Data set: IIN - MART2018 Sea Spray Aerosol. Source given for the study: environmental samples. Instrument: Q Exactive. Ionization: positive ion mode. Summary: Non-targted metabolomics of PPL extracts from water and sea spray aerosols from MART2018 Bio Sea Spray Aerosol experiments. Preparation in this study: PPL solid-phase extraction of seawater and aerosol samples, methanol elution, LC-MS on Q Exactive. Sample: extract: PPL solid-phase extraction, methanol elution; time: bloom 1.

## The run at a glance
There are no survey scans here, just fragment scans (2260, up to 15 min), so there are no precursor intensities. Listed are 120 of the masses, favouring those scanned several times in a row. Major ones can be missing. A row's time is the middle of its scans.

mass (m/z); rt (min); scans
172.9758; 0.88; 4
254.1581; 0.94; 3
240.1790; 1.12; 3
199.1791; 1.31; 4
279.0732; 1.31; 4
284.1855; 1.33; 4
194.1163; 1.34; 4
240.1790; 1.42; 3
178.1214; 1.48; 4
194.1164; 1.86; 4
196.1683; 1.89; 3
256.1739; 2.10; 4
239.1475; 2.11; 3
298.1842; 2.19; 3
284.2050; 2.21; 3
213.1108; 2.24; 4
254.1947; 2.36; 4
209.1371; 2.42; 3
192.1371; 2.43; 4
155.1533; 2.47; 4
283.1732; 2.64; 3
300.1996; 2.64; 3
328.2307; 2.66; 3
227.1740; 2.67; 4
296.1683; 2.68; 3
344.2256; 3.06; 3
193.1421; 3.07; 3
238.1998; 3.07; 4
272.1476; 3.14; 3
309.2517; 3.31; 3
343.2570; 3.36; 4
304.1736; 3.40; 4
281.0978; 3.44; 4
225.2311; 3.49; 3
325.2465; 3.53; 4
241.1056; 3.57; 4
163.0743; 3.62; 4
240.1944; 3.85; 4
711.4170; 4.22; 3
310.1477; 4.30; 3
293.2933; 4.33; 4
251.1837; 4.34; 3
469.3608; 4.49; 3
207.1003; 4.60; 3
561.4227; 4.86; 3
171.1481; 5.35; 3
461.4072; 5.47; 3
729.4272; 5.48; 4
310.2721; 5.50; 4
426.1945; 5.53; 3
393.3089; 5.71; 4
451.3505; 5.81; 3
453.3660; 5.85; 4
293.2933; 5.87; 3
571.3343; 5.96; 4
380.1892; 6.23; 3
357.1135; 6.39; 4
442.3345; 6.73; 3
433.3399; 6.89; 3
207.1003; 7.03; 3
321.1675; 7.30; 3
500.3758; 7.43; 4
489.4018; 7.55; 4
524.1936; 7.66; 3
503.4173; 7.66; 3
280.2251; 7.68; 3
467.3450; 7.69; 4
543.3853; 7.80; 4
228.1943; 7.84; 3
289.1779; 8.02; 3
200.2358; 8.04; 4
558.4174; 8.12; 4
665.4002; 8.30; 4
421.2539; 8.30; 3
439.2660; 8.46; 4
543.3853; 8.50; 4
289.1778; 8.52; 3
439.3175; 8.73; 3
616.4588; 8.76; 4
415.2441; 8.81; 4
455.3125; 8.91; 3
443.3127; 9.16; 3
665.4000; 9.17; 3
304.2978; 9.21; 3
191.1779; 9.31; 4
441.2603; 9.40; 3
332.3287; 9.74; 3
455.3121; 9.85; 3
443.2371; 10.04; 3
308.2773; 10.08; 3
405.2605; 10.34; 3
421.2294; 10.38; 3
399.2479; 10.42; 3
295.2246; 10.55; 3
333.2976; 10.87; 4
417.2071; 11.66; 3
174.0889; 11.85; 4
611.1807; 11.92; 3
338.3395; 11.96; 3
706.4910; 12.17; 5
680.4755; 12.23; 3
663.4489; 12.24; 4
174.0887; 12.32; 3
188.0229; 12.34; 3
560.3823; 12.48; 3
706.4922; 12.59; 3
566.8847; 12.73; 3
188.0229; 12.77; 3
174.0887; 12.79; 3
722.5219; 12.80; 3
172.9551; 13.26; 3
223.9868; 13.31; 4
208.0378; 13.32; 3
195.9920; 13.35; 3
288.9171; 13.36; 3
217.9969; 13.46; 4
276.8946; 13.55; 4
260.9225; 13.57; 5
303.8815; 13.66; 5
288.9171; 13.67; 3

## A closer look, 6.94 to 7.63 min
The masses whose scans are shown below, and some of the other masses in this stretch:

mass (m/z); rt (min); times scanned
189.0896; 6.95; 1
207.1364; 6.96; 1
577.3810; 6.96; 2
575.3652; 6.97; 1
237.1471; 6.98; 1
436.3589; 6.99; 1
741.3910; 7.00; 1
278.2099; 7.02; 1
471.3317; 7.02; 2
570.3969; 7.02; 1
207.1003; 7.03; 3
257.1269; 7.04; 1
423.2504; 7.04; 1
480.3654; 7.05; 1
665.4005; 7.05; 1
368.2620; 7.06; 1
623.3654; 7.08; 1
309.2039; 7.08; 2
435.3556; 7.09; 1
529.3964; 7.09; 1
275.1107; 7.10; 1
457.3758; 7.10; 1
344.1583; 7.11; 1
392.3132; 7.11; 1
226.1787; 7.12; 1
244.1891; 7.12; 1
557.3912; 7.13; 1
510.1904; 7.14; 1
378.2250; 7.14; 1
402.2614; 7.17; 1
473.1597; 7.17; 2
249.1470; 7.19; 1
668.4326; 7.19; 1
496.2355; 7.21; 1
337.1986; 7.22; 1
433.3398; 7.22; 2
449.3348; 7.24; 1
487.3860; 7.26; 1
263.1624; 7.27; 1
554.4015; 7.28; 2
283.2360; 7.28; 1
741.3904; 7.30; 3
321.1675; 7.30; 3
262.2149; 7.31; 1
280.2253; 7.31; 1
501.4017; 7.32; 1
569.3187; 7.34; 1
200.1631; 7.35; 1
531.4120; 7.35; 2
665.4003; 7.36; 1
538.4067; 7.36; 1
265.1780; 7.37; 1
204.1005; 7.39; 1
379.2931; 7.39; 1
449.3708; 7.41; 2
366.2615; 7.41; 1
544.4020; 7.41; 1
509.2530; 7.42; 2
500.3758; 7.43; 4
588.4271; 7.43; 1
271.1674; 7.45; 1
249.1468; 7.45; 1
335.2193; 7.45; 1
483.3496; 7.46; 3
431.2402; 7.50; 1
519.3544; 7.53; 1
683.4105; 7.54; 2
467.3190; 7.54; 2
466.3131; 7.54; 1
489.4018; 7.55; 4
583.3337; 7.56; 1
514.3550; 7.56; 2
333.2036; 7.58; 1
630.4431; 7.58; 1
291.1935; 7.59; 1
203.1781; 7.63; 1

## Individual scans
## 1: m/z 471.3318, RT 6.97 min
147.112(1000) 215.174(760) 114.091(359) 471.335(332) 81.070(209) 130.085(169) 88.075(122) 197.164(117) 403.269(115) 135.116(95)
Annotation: Mass differences fit C5H8 to 403.269. Low-mass fragments fit 147.112 C6H15N2O2+, 135.116 C10H15+, 130.085 C6H12NO2+, 114.091 C6H12NO+, 88.075 C4H10NO+, 81.070 C6H9+. Formula: undetermined. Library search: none.

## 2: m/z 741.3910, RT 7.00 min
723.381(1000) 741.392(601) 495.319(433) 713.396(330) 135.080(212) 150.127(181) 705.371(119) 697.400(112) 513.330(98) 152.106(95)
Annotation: Mass differences fit H2O to 723.381, CO to 713.396, 2 H2O to 705.371, CO2 to 697.400. Ranked ion formulas (unconfirmed): C40H57N2O11+ 0.78. If right, neutral C40H56N2O11, [M+H]+. Under C40H57N2O11+: fragments: 723.381 C40H55N2O10+, 713.396 C39H57N2O10+, 705.371 C40H53N2O9+, 697.400 C39H57N2O9+, 513.330 C30H45N2O5+, 495.319 C30H43N2O4+, 152.106 C9H14NO+, 150.127 C10H16N+, 135.080 C9H11O+. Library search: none.

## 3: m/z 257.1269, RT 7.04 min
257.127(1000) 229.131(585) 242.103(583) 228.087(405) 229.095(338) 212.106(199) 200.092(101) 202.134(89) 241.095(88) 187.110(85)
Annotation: Ion formula C15H17N2O2+; adduct and structure open.
Assigned peaks:
m/z 187.110 C13H15O+
m/z 200.092 C12H12N2O+•
m/z 212.106 C14H14NO+
m/z 228.087 C13H12N2O2+•
m/z 229.095 C13H13N2O2+
m/z 229.131 C14H17N2O+
m/z 241.095 C14H13N2O2+
m/z 242.103 C14H14N2O2+•
m/z 257.127 C15H17N2O2+ (precursor)

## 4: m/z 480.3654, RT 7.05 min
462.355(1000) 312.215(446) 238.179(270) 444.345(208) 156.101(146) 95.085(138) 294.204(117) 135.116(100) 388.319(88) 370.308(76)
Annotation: Ion formula C28H50NO5+; adduct and structure open.
Assigned peaks:
m/z 95.085 C7H11+
m/z 135.116 C10H15+
m/z 156.101 C8H14NO2+
m/z 238.179 C14H24NO2+
m/z 294.204 C17H28NO3+
m/z 312.215 C17H30NO4+
m/z 370.308 C25H40NO+
m/z 388.319 C25H42NO2+
m/z 444.345 C28H46NO3+
m/z 462.355 C28H48NO4+

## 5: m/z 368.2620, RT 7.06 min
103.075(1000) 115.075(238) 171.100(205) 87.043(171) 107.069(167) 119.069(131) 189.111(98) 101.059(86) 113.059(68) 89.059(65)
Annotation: Ion C17H38NO7+, likely [M+NH4]+ of C17H34O7; structure open. Class: Organooxygen compounds.
Assigned peaks:
m/z 87.043 C4H7O2+
m/z 89.059 C4H9O2+
m/z 101.059 C5H9O2+
m/z 103.075 C5H11O2+
m/z 107.069 C4H11O3+
m/z 113.059 C6H9O2+
m/z 115.075 C6H11O2+
m/z 119.069 C5H11O3+
m/z 171.100 C9H15O3+
m/z 189.111 C9H17O4+

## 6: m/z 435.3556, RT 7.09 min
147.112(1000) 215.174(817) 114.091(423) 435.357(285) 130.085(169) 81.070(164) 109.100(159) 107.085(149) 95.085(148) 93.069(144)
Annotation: Ion C26H47N2O3+, likely [M+H]+ of C26H46N2O3; structure open. Class: Prenol lipids.
Assigned peaks:
m/z 81.070 C6H9+
m/z 93.069 C7H9+
m/z 95.085 C7H11+
m/z 107.085 C8H11+
m/z 109.100 C8H13+
m/z 114.091 C6H12NO+
m/z 130.085 C6H12NO2+
m/z 147.112 C6H15N2O2+
m/z 215.174 C11H23N2O2+
m/z 435.357 C26H47N2O3+ (precursor)

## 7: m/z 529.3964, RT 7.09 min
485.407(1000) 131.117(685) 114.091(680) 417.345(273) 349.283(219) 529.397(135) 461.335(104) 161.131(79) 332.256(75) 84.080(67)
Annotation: Ion formula C32H53N2O4+; adduct and structure open.
Assigned peaks:
m/z 84.080 C5H10N+
m/z 114.091 C6H12NO+
m/z 131.117 C6H15N2O+
m/z 161.131 C12H17+
m/z 332.256 C21H34NO2+
m/z 349.283 C21H37N2O2+
m/z 417.345 C26H45N2O2+
m/z 461.335 C27H45N2O4+
m/z 485.407 C31H53N2O2+
m/z 529.397 C32H53N2O4+ (precursor)

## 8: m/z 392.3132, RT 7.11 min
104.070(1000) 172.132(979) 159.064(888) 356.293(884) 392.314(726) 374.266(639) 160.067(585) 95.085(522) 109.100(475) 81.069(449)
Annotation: Ion formula C24H42NO3+; adduct and structure open.
Assigned peaks:
m/z 81.069 C6H9+
m/z 95.085 C7H11+
m/z 104.070 C4H10NO2+
m/z 109.100 C8H13+
m/z 172.132 C9H18NO2+
m/z 356.293 C24H38NO+
m/z 392.314 C24H42NO3+ (precursor)

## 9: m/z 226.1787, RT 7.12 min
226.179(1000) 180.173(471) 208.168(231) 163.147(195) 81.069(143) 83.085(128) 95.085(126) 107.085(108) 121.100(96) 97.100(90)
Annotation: Level 3: related to the [M+H-H2O]+ ion of Brassylic acid, O=C(O)CCCCCCCCCCCC(=O)O, with +HN -O (-0.9840 Da). Ion formula C13H24NO2+. Treat the relationship as a lead only.
Assigned peaks:
m/z 81.069 C6H9+
m/z 83.085 C6H11+
m/z 95.085 C7H11+
m/z 97.100 C7H13+
m/z 107.085 C8H11+
m/z 121.100 C9H13+
m/z 163.147 C12H19+
m/z 180.173 C12H22N+
m/z 208.168 C13H22NO+
m/z 226.179 C13H24NO2+ (precursor)

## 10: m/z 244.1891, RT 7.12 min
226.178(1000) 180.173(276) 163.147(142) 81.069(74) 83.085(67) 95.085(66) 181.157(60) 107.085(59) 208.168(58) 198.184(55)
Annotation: Ion C13H26NO3+, likely [M+H]+ of C13H25NO3; structure open. Class: Fatty Acyls.
Structure candidates for C13H25NO3 [M+H]+, most likely first:
13-amino-13-oxotridecanoic acid, NC(=O)CCCCCCCCCCCC(=O)O (in silico) 21%
something else 79%
Assigned peaks:
m/z 81.069 C6H9+
m/z 83.085 C6H11+
m/z 95.085 C7H11+
m/z 107.085 C8H11+
m/z 163.147 C12H19+
m/z 180.173 C12H22N+
m/z 181.157 C12H21O+
m/z 198.184 C12H24NO+
m/z 208.168 C13H22NO+
m/z 226.178 C13H24NO2+

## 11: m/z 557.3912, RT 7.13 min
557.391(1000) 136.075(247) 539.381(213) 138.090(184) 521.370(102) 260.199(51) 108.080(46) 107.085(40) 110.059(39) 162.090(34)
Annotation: Ion formula C33H53N2O5+; adduct and structure open.
Assigned peaks:
m/z 107.085 C8H11+
m/z 108.080 C7H10N+
m/z 110.059 C6H8NO+
m/z 136.075 C8H10NO+
m/z 138.090 C8H12NO+
m/z 162.090 C10H12NO+
m/z 260.199 C17H26NO+
m/z 521.370 C33H49N2O3+
m/z 539.381 C33H51N2O4+
m/z 557.391 C33H53N2O5+ (precursor)

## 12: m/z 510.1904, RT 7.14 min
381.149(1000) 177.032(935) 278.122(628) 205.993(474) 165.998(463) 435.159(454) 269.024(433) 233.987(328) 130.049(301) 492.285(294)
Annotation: Ion C20H36N3O8S2+, likely [M+H]+ of C20H35N3O8S2; structure open. Class: Carboxylic acids and derivatives.
Assigned peaks:
m/z 130.049 C5H8NO3+
m/z 233.987 C7H8NO4S2+
m/z 381.149 C15H29N2O5S2+
m/z 435.159 C18H31N2O6S2+

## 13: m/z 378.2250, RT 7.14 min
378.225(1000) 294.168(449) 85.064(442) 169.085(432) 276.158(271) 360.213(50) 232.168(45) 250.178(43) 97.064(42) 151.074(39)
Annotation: Ion formula C21H32NO5+; adduct and structure open.
Assigned peaks:
m/z 85.064 C5H9O+
m/z 97.064 C6H9O+
m/z 151.074 C9H11O2+
m/z 169.085 C9H13O3+
m/z 232.168 C15H22NO+
m/z 250.178 C15H24NO2+
m/z 276.158 C16H22NO3+
m/z 294.168 C16H24NO4+
m/z 378.225 C21H32NO5+ (precursor)

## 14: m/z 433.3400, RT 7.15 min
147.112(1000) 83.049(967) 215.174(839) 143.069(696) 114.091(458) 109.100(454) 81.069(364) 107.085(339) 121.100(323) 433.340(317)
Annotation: Best ion formula, uncertain: C26H45N2O3+. Another ion of the same compound would help confirm this.
Assigned peaks:
m/z 81.069 C6H9+
m/z 83.049 C5H7O+
m/z 107.085 C8H11+
m/z 109.100 C8H13+
m/z 114.091 C6H12NO+
m/z 121.100 C9H13+
m/z 143.069 C7H11O3+
m/z 147.112 C6H15N2O2+
m/z 215.174 C11H23N2O2+
m/z 433.340 C26H45N2O3+ (precursor)

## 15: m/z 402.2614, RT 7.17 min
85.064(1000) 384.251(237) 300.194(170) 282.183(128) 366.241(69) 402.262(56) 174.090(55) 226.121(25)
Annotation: Ion C24H36NO4+, likely [M+H]+ of C24H35NO4; structure open.
Assigned peaks:
m/z 85.064 C5H9O+
m/z 174.090 C11H12NO+
m/z 282.183 C19H24NO+
m/z 300.194 C19H26NO2+
m/z 366.241 C24H32NO2+
m/z 384.251 C24H34NO3+
m/z 402.262 C24H36NO4+ (precursor)

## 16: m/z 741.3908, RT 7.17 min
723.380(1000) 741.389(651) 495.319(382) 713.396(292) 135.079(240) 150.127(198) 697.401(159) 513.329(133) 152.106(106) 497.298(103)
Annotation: Mass differences fit H2O to 723.380, CO to 713.396, CO2 to 697.401. Ranked ion formulas (unconfirmed): C40H57N2O11+ 0.79. If right, neutral C40H56N2O11, [M+H]+. Under C40H57N2O11+: fragments: 723.380 C40H55N2O10+, 713.396 C39H57N2O10+, 697.401 C39H57N2O9+, 513.329 C30H45N2O5+, 497.298 C29H41N2O5+, 495.319 C30H43N2O4+, 152.106 C9H14NO+, 150.127 C10H16N+, 135.079 C9H11O+. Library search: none.

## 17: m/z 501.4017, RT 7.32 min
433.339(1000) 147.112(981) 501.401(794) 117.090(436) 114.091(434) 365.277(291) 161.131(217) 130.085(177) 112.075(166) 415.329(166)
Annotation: Best ion formula, uncertain: C31H53N2O3+.
Assigned peaks:
m/z 112.075 C6H10NO+
m/z 114.091 C6H12NO+
m/z 117.090 C6H13O2+
m/z 130.085 C6H12NO2+
m/z 147.112 C6H15N2O2+
m/z 161.131 C12H17+
m/z 365.277 C21H37N2O3+
m/z 415.329 C26H43N2O2+
m/z 433.339 C26H45N2O3+
m/z 501.401 C31H53N2O3+ (precursor)

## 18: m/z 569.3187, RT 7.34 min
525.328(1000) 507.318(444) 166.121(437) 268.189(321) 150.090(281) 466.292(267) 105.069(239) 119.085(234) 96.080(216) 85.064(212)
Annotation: Mass differences fit CO2 to 525.328. Ranked ion formulas (unconfirmed): C32H45N2O7+ 0.51. Under C32H45N2O7+: assigned ions: 525.328 C31H45N2O5+, 507.318 C31H43N2O4+, 466.292 C29H40NO4+, 268.189 C15H26NO3+, 166.121 C10H16NO+, 150.090 C9H12NO+, 119.085 C9H11+, 105.069 C8H9+, 96.080 C6H10N+, 85.064 C5H9O+. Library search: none.

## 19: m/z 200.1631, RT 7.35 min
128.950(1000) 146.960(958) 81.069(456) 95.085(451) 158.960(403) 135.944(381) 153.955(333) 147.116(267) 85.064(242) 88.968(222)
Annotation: Best ion formula, uncertain: C11H22NO2+. Some main peaks are unassigned, so the spectrum may be mixed.

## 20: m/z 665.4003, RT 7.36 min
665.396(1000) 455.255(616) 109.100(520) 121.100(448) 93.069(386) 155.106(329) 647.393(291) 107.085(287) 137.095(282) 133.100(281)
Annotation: Best ion formula, uncertain: C40H57O8+. A better scan would help confirm this.
Assigned peaks:
m/z 93.069 C7H9+
m/z 107.085 C8H11+
m/z 109.100 C8H13+
m/z 121.100 C9H13+
m/z 133.100 C10H13+
m/z 137.095 C9H13O+
m/z 155.106 C9H15O2+
m/z 665.396 C40H57O8+ (precursor)

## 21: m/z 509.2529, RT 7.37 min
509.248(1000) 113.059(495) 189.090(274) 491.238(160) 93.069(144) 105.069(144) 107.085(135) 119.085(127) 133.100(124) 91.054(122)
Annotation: Low-mass fragments fit 133.100 C10H13+, 119.085 C9H11+, 113.059 C6H9O2+, 107.085 C8H11+, 105.069 C8H9+, 93.069 C7H9+, 91.054 C7H7+. Commonly read as 91.054 (benzyl or tropylium), though other structures fit. Formula: undetermined. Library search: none.

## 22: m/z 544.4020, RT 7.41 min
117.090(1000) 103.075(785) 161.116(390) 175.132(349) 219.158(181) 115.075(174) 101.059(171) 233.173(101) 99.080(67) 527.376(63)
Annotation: Ion C26H58NO10+, likely [M+NH4]+ of C26H54O10; structure open.
Structure candidates for C26H54O10 [M+NH4]+, most likely first:
CC(O)COC(C)COC(C)COC(C)COC(C)COC(C)COC(C)COC(C)COCCO (in silico) 15%
CCOCC(O)COC(C)COC(C)COC(C)COC(C)COC(C)COC(C)COC(C)CO 5%
CC(CO)OCC(C)OCC(C)OCC(C)OCC(C)OCC(C)OCC(C)OCC(C)OCCO (in silico) 5%
something else 75%
Assigned peaks:
m/z 99.080 C6H11O+
m/z 101.059 C5H9O2+
m/z 103.075 C5H11O2+
m/z 115.075 C6H11O2+
m/z 117.090 C6H13O2+
m/z 161.116 C8H17O3+
m/z 175.132 C9H19O3+
m/z 219.158 C11H23O4+
m/z 233.173 C12H25O4+
m/z 527.376 C26H55O10+

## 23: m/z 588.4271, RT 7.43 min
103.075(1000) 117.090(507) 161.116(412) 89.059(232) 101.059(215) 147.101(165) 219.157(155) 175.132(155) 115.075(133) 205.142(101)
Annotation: Ion C28H62NO11+, likely [M+NH4]+ of C28H58O11; structure open. Class: Organooxygen compounds.
Assigned peaks:
m/z 89.059 C4H9O2+
m/z 101.059 C5H9O2+
m/z 103.075 C5H11O2+
m/z 115.075 C6H11O2+
m/z 117.090 C6H13O2+
m/z 147.101 C7H15O3+
m/z 161.116 C8H17O3+
m/z 175.132 C9H19O3+
m/z 205.142 C10H21O4+
m/z 219.157 C11H23O4+

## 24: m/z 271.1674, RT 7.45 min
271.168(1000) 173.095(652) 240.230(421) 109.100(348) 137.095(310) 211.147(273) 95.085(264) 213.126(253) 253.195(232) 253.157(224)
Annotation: Ion formula C18H23O2+; adduct and structure open.
Assigned peaks:
m/z 95.085 C7H11+
m/z 109.100 C8H13+
m/z 137.095 C9H13O+
m/z 173.095 C12H13O+
m/z 211.147 C16H19+
m/z 213.126 C15H17O+
m/z 253.157 C18H21O+
m/z 271.168 C18H23O2+ (precursor)

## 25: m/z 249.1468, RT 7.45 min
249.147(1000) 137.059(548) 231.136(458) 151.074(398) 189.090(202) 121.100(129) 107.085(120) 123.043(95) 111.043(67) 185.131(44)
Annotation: Ion C15H21O3+, likely [M+H]+ of C15H20O3; structure open.
Assigned peaks:
m/z 107.085 C8H11+
m/z 111.043 C6H7O2+
m/z 121.100 C9H13+
m/z 123.043 C7H7O2+
m/z 137.059 C8H9O2+
m/z 151.074 C9H11O2+
m/z 185.131 C14H17+
m/z 189.090 C12H13O2+
m/z 231.136 C15H19O2+
m/z 249.147 C15H21O3+ (precursor)

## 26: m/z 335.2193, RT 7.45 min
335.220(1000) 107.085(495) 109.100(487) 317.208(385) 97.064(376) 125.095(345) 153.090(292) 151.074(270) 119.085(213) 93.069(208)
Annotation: Ion formula C20H31O4+; adduct and structure open.
Assigned peaks:
m/z 93.069 C7H9+
m/z 97.064 C6H9O+
m/z 107.085 C8H11+
m/z 109.100 C8H13+
m/z 119.085 C9H11+
m/z 125.095 C8H13O+
m/z 151.074 C9H11O2+
m/z 153.090 C9H13O2+
m/z 317.208 C20H29O3+
m/z 335.220 C20H31O4+ (precursor)

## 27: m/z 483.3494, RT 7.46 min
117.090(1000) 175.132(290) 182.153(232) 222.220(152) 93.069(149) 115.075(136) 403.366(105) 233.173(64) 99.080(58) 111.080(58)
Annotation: Likely PPG (8), CC(O)COC(C)COC(C)COC(C)COC(C)COC(C)COC(C)COC(C)CO or a close isomer (C24H50O9, [M+H]+). Class: Organooxygen compounds.
Structure candidates for C24H50O9 [M+H]+, most likely first:
PPG (8), CC(O)COC(C)COC(C)COC(C)COC(C)COC(C)COC(C)COC(C)CO 31%
something else 69%
Assigned peaks:
m/z 93.069 C7H9+
m/z 99.080 C6H11O+
m/z 111.080 C7H11O+
m/z 115.075 C6H11O2+
m/z 117.090 C6H13O2+
m/z 175.132 C9H19O3+
m/z 233.173 C12H25O4+

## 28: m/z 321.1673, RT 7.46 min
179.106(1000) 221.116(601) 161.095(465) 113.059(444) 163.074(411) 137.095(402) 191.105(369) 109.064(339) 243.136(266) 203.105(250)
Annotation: Ion C18H25O5+, likely [M+H]+ of C18H24O5; structure open.
Assigned peaks:
m/z 109.064 C7H9O+
m/z 113.059 C6H9O2+
m/z 137.095 C9H13O+
m/z 161.095 C11H13O+
m/z 163.074 C10H11O2+
m/z 179.106 C11H15O2+
m/z 191.105 C12H15O2+
m/z 203.105 C13H15O2+
m/z 221.116 C13H17O3+
m/z 243.136 C16H19O2+

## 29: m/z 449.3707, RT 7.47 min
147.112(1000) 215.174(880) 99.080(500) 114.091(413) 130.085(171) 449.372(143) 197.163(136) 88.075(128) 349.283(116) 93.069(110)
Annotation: Ion formula C27H49N2O3+; adduct and structure open.
Assigned peaks:
m/z 88.075 C4H10NO+
m/z 93.069 C7H9+
m/z 99.080 C6H11O+
m/z 114.091 C6H12NO+
m/z 130.085 C6H12NO2+
m/z 147.112 C6H15N2O2+
m/z 197.163 C11H21N2O+
m/z 215.174 C11H23N2O2+
m/z 349.283 C21H37N2O2+
m/z 449.372 C27H49N2O3+ (precursor)

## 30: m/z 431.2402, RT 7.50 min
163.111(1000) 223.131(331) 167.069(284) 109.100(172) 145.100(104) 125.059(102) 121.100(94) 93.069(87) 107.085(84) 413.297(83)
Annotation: Ion formula C25H35O6+; adduct and structure open.
Assigned peaks:
m/z 93.069 C7H9+
m/z 107.085 C8H11+
m/z 109.100 C8H13+
m/z 121.100 C9H13+
m/z 125.059 C7H9O2+
m/z 145.100 C11H13+
m/z 163.111 C11H15O+
m/z 167.069 C9H11O3+
m/z 223.131 C13H19O3+

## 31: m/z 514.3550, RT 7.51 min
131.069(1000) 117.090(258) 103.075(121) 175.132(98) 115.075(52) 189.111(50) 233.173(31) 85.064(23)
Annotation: Ion C24H52NO10+, likely [M+NH4]+ of C24H48O10; structure open. Class: Organooxygen compounds.
Structure candidates for C24H48O10 [M+NH4]+, most likely first:
CC(O)COC(C)COC(C)COC(C)COC(C)COC(C)COC(C)COC(C)C(=O)O (in silico) 13%
CC(O)COC(C)COC(C)COC(C)COC(C)COC(C)COC(C)COCCC(=O)O 10%
CC(O)COC(C)COC(C)COC(C)C(=O)OC(C)COC(C)COC(C)COC(C)CO 4%
something else 73%
Assigned peaks:
m/z 103.075 C5H11O2+
m/z 115.075 C6H11O2+
m/z 117.090 C6H13O2+
m/z 131.069 C6H11O3+
m/z 175.132 C9H19O3+
m/z 189.111 C9H17O4+

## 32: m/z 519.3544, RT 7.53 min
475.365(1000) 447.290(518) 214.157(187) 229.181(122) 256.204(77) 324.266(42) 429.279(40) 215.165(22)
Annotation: Ion C33H47N2O3+, likely [M+H]+ of C33H46N2O3; structure open.
Assigned peaks:
m/z 214.157 C15H20N+
m/z 229.181 C16H23N+•
m/z 256.204 C18H26N+
m/z 324.266 C23H34N+
m/z 447.290 C33H37N+•
m/z 475.365 C32H47N2O+

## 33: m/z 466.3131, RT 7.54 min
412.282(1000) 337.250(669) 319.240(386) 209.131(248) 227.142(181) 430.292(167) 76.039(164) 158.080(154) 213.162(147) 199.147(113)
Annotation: [M+H]+ of glycocholic acid (C26H43NO6); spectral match. CC(CCC(=O)NCC(=O)O)C1CCC2C3C(O)CC4CC(O)CCC4(C)C3CC(O)C12C. Belongs to Steroids and steroid derivatives.
Assigned peaks:
m/z 76.039 C2H6NO2+
m/z 158.080 C7H12NO3+ (*C(C)CCC(=O)NCC(=O)O)
m/z 199.147 C15H19+
m/z 209.131 C16H17+
m/z 213.162 C16H21+
m/z 227.142 C16H19O+
m/z 319.240 C24H31+
m/z 337.250 C24H33O+
m/z 412.282 C26H38NO3+
m/z 430.292 C26H40NO4+

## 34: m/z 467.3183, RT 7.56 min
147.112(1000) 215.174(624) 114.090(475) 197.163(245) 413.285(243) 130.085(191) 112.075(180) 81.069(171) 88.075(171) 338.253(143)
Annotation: Best ion formula, uncertain: C26H44NO6+. The selected precursor is its M+1 isotope peak.

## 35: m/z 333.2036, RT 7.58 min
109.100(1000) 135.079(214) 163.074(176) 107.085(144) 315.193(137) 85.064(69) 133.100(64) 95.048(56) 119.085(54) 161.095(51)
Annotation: Ion formula C20H29O4+; adduct and structure open.
Assigned peaks:
m/z 85.064 C5H9O+
m/z 95.048 C6H7O+
m/z 107.085 C8H11+
m/z 109.100 C8H13+
m/z 119.085 C9H11+
m/z 133.100 C10H13+
m/z 135.079 C9H11O+
m/z 161.095 C11H13O+
m/z 163.074 C10H11O2+
m/z 315.193 C20H27O3+

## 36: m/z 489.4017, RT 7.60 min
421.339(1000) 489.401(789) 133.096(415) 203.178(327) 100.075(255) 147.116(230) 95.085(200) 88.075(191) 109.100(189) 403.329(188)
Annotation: Best ion formula, uncertain: C30H53N2O3+.
Assigned peaks:
m/z 88.075 C4H10NO+
m/z 95.085 C7H11+
m/z 100.075 C5H10NO+
m/z 109.100 C8H13+
m/z 133.096 C5H13N2O2+
m/z 147.116 C11H15+
m/z 203.178 C15H23+
m/z 403.329 C25H43N2O2+
m/z 421.339 C25H45N2O3+
m/z 489.401 C30H53N2O3+ (precursor)

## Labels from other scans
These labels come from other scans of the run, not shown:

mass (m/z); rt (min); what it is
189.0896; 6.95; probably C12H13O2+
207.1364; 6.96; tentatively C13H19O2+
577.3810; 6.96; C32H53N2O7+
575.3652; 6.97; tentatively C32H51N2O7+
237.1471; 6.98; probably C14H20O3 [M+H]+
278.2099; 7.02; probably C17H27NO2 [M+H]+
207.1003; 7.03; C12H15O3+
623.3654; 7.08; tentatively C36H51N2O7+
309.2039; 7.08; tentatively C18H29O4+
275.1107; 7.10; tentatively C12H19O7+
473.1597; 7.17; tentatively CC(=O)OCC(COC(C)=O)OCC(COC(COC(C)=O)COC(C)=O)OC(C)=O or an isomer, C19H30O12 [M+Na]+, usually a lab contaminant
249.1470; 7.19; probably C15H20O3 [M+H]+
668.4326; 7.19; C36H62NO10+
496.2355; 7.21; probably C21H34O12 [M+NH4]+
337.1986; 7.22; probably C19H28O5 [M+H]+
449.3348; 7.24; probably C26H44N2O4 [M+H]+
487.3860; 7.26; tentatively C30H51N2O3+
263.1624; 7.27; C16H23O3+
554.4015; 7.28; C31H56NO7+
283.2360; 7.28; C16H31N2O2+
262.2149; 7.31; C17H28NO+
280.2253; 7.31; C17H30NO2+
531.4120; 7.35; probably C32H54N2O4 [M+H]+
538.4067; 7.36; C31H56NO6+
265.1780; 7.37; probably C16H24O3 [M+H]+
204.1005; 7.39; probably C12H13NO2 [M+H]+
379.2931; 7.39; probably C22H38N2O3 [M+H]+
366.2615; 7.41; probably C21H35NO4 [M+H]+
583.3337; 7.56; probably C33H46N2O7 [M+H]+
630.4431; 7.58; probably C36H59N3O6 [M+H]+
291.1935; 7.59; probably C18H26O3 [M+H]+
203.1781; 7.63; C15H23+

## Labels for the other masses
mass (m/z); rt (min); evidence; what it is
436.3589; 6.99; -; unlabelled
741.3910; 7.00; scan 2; unlabelled
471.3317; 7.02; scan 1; unlabelled
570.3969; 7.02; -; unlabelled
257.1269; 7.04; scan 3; C15H17N2O2+
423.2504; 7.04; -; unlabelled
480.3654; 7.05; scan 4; C28H50NO5+
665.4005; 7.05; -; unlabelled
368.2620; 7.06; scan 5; probably C17H34O7 [M+NH4]+
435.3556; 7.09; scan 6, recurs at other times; probably C26H46N2O3 [M+H]+ (perhaps background, or a peak's tail)
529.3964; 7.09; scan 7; C32H53N2O4+
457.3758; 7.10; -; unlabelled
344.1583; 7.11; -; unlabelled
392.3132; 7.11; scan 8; C24H42NO3+
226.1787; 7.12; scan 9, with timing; probably [M+H-H2O]+ of the molecule that gives 244.1891 (C13H25NO3)
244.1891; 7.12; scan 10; probably C13H25NO3 [M+H]+
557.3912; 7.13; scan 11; C33H53N2O5+
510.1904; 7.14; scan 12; probably C20H35N3O8S2 [M+H]+
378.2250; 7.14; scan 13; C21H32NO5+
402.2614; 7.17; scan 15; probably C24H35NO4 [M+H]+
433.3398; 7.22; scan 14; tentatively C26H45N2O3+
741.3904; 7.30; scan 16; unlabelled
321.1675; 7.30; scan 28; probably C18H24O5 [M+H]+
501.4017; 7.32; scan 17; tentatively C31H53N2O3+
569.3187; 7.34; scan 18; unlabelled
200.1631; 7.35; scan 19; tentatively C11H22NO2+ (the spectrum may be mixed)
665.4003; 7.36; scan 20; tentatively C40H57O8+
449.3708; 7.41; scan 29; C27H49N2O3+
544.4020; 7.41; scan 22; probably C26H54O10 [M+NH4]+
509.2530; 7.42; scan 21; unlabelled
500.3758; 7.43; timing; probably [M+NH4]+ of the molecule that gives 483.3496 (likely PPG (8) or an isomer), usually a lab contaminant
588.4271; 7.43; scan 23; probably C28H58O11 [M+NH4]+
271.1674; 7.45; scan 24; C18H23O2+
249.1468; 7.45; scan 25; probably C15H20O3 [M+H]+
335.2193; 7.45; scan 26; C20H31O4+
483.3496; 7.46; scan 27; likely PPG (8) or an isomer, C24H50O9 [M+H]+, usually a lab contaminant
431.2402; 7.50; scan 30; C25H35O6+
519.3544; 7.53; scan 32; probably C33H46N2O3 [M+H]+
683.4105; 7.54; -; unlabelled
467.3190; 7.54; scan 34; perhaps an isotope peak of C26H44NO6+
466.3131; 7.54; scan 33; putatively glycocholic acid, C26H43NO6 [M+H]+
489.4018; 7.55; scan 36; tentatively C30H53N2O3+
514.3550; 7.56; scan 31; probably C24H48O10 [M+NH4]+
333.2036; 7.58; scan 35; C20H29O4+

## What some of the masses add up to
- At 7.12 min, 2 masses probably come from one molecule, C13H25NO3: 244.1891 [M+H]+ and 226.1787 [M+H-H2O]+.
- At 7.46 min, 2 masses probably come from one molecule, likely PPG (8) or an isomer (C24H50O9), usually a lab contaminant: 483.3496 [M+H]+ and 500.3758 [M+NH4]+.